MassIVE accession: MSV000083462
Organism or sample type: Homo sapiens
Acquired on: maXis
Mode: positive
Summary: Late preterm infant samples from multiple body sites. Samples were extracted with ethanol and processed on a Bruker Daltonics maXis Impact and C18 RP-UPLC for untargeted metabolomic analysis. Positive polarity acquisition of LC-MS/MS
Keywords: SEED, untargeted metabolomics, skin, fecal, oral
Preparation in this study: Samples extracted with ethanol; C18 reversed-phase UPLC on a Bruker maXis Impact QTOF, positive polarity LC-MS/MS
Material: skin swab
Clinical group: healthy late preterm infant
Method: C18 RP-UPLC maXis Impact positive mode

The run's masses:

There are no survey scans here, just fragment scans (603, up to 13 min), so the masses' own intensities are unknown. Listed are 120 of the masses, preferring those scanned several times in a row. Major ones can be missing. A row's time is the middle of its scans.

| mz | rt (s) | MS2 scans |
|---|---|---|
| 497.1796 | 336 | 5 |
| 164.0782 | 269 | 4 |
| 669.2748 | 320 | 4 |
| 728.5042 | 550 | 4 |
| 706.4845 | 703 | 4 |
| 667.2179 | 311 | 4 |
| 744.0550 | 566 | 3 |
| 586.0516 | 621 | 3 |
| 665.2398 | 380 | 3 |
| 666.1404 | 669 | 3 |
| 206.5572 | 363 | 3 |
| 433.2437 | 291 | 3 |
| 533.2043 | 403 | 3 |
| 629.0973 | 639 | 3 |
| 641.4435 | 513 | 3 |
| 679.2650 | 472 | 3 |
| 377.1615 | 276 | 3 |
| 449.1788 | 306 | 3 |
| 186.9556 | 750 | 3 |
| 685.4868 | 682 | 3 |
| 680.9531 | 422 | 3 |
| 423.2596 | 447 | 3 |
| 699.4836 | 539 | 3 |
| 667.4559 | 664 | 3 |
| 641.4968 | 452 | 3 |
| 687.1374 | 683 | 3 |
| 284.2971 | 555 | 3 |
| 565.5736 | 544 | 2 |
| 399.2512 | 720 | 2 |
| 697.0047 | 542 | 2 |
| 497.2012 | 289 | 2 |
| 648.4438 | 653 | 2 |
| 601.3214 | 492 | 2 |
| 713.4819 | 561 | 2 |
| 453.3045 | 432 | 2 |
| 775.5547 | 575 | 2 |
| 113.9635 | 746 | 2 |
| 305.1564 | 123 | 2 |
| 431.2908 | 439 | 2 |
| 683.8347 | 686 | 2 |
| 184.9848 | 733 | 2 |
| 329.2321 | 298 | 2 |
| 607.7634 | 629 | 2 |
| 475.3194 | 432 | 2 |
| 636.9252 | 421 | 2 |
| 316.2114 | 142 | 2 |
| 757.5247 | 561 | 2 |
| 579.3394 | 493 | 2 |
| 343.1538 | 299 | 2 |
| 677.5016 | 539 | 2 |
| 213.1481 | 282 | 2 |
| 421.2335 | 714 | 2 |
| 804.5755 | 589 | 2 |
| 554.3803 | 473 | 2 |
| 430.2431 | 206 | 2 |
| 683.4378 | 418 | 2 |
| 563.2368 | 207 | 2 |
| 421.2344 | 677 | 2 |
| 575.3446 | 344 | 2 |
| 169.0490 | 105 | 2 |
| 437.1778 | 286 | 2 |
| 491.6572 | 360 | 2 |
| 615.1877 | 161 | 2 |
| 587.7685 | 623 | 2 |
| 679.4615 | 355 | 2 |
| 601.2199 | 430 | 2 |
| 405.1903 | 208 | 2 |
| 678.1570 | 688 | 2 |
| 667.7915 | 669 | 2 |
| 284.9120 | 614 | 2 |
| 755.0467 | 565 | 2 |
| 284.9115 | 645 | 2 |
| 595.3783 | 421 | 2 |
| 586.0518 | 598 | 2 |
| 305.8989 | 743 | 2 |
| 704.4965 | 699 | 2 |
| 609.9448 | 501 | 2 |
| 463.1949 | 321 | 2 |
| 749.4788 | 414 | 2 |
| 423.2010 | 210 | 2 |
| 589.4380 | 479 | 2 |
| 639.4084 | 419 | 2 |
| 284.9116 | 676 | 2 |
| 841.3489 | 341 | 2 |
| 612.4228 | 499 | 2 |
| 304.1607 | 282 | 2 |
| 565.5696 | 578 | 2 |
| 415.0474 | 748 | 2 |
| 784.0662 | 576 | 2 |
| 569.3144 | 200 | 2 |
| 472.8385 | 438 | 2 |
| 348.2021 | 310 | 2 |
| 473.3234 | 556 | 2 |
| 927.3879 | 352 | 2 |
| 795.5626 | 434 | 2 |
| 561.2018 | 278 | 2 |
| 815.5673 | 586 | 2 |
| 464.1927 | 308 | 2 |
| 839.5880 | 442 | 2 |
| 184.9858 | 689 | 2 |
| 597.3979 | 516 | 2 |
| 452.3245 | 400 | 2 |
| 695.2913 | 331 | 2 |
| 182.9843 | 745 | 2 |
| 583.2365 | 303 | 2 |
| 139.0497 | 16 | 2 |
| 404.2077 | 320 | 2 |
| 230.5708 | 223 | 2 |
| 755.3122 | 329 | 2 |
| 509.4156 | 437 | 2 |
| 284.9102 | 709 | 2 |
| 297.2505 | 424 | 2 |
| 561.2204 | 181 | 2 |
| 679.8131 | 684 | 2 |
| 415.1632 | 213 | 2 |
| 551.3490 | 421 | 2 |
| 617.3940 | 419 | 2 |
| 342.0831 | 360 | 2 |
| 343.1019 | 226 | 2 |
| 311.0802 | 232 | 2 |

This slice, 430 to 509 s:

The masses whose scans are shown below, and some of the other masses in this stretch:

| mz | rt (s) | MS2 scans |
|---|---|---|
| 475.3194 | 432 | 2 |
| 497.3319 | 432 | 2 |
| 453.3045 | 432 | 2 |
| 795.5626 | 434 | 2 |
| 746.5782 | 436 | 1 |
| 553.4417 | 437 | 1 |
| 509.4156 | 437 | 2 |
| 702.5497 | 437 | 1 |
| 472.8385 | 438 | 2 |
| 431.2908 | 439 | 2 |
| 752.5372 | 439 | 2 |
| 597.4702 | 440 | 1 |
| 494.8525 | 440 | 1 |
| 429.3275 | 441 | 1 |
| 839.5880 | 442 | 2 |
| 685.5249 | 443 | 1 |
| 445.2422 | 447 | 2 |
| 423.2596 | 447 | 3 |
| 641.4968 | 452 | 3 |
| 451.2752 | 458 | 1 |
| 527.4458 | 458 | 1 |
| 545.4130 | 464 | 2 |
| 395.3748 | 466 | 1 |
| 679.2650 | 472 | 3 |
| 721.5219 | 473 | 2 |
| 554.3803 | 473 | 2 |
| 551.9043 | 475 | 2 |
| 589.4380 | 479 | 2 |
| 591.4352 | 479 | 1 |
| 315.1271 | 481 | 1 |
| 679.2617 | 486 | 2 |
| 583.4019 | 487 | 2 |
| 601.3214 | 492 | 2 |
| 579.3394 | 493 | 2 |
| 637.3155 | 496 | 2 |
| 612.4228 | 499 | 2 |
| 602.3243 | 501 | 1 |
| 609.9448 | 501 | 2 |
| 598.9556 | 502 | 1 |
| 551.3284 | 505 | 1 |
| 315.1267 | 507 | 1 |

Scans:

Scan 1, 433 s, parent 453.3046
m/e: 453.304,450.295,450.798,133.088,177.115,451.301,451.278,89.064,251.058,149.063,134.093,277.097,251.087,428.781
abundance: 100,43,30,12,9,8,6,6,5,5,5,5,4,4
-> Tentative composition C22H45O9+. This spectrum alone may not be enough to confirm it.

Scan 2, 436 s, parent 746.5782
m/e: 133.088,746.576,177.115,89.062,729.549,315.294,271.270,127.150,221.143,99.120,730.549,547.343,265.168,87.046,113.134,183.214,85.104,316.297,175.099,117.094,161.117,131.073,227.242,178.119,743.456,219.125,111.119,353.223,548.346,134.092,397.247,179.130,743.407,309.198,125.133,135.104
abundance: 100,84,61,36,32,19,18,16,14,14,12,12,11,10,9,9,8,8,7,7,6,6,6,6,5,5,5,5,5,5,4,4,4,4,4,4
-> Neutral losses: NH3 to 729.549. Fragments with one fitting formula: 127.150 C9H19+. No formula scored well. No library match.

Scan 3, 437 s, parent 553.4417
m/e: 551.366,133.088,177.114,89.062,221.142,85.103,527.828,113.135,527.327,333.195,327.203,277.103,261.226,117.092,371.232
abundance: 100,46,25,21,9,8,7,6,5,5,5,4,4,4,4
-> Tentative composition C28H61N2O8+. This ion alone may not settle the call. Some main peaks are unassigned, so the spectrum may be mixed.

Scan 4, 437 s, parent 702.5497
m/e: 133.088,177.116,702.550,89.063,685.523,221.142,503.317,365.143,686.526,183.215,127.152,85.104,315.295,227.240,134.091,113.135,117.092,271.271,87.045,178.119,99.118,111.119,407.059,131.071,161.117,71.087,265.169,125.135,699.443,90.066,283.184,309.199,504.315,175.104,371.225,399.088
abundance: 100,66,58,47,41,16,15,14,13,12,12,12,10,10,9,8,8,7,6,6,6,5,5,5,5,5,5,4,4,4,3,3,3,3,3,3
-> Neutral losses: NH3 to 685.523. Fragments with one fitting formula: 99.118 C7H15+, 87.045 C4H7O2+. No formula scored well. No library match.

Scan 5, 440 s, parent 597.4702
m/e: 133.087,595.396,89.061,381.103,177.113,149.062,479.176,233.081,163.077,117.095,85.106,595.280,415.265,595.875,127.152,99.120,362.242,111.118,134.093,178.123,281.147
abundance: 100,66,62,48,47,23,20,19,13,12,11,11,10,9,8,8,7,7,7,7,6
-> Fragments with one fitting formula: 111.118 C8H15+, 89.061 C4H9O2+. Commonly read as 89.061 (polyethylene glycol unit), though other structures fit. No formula scored well. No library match.

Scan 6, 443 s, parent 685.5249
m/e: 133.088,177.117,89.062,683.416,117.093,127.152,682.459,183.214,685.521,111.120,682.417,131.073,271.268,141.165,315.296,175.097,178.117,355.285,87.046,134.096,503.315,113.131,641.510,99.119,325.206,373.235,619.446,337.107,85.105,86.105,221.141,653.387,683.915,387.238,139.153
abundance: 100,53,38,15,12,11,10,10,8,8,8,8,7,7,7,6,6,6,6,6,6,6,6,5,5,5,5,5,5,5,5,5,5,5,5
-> Fragments with one fitting formula: 141.165 C10H21+, 117.093 C6H13O2+, 113.131 C8H17+, 99.119 C7H15+. No formula scored well. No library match.

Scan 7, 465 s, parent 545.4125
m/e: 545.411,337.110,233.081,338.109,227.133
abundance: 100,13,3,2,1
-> Tentative composition C32H58NaO5+. This ion alone may not settle the call.

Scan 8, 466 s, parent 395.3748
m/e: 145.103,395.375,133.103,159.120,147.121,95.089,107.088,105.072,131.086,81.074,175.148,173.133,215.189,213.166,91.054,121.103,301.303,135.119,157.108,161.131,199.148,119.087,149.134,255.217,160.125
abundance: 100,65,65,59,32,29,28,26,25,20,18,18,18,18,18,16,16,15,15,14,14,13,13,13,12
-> Fragments with one fitting formula: 135.119 C10H15+, 121.103 C9H13+. No formula scored well. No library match.

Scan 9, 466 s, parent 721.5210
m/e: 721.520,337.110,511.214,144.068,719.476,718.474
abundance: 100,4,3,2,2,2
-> Tentative composition C40H74NaO9+. This ion alone may not settle the call.

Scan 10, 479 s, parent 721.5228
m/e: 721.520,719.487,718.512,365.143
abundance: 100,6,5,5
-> Tentative composition C40H74NaO9+. This ion alone may not settle the call.

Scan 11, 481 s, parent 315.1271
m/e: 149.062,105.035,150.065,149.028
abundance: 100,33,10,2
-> Tentative composition C18H19O5+. Some main peaks are unassigned, so the spectrum may be mixed.

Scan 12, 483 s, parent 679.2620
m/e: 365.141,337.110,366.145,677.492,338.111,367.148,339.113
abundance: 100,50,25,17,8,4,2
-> Formula candidates: C33H43O15+ 0.28. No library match.

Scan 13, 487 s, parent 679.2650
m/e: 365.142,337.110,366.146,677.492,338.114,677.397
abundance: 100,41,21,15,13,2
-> Formula candidates: C33H43O15+ 0.16. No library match.

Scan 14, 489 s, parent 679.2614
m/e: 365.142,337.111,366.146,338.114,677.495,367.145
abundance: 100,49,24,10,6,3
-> Formula candidates: C33H43O15+ 0.34. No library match.

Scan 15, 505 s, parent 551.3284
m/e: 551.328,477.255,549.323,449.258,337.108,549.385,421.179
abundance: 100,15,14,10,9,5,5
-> C33H44FN2O4+; most likely C33H43FN2O4 as [M+H]+. No structure assigned. This scan alone may not settle the call. Confidence 0.71.
Possible structures for C33H43FN2O4 [M+H]+ (probability): 0.27 Cc1nc2c(cc(C3CCC(C)(C)CC3)n2C)c(-c2cc(F)c3c(c2C)CCCO3)c1C(OC(C)(C)C)C(=O)O; 0.73 other
Assigned peaks: 421.179 C26H26FO4+; 477.255 C29H34FN2O3+ (loss of C4H10O)

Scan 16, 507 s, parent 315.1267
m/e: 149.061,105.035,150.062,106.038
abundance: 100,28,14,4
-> [M+H]+ of C18H18O5; probably Diethylene glycol dibenzoate, O=C(OCCOCCOC(=O)c1ccccc1)c1ccccc1 or a near isomer. Confidence 0.89.
Possible structures for C18H18O5 [M+H]+ (probability): 0.45 Diethylene glycol dibenzoate, O=C(OCCOCCOC(=O)c1ccccc1)c1ccccc1; 0.55 other
Assigned peaks: 149.061 C9H9O2+

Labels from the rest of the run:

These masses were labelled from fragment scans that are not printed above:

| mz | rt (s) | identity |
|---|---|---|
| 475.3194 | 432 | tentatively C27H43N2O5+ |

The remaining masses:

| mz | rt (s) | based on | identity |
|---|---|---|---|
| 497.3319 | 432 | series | likely an ethoxylated polymer, one of a series with steps of C2H4O |
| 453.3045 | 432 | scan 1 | tentatively C22H45O9+, in a PEG-type series, so probably a contaminant |
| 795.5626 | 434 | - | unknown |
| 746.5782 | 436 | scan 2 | unknown |
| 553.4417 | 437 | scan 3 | tentatively C28H61N2O8+ (the spectrum may be mixed) |
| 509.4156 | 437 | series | likely an ethoxylated polymer, one of a series with steps of C2H4O |
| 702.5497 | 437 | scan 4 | unknown |
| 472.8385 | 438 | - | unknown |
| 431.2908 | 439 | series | likely an ethoxylated polymer, one of a series with steps of C2H4O |
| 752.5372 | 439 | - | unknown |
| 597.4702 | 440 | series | likely an ethoxylated polymer, one of a series with steps of C2H4O |
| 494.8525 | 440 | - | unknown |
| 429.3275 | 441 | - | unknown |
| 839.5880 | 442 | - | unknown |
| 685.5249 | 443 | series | likely an ethoxylated polymer, one of a series with steps of C2H4O |
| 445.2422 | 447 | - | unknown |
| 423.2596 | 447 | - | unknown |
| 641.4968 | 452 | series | likely an ethoxylated polymer, one of a series with steps of C2H4O |
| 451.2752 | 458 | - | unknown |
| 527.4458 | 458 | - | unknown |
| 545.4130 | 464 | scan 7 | tentatively C32H58NaO5+ |
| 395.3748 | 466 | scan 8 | unknown |
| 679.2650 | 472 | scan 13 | unknown |
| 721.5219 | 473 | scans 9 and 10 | tentatively C40H74NaO9+ |
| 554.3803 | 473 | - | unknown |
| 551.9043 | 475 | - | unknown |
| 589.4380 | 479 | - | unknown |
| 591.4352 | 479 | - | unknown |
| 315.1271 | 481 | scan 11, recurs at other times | tentatively C18H19O5+ (the spectrum may be mixed) (perhaps background, or a peak's tail) |
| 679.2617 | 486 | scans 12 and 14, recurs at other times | unknown (perhaps background, or a peak's tail) |
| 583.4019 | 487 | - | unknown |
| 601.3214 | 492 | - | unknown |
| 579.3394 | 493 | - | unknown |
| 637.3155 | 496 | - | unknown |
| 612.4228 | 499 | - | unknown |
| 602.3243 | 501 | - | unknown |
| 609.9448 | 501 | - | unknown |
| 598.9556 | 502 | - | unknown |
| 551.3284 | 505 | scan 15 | probably C33H43FN2O4 [M+H]+ |
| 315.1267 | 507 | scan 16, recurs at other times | likely Diethylene glycol dibenzoate or an isomer, C18H18O5 [M+H]+, usually a lab contaminant (perhaps background, or a peak's tail) |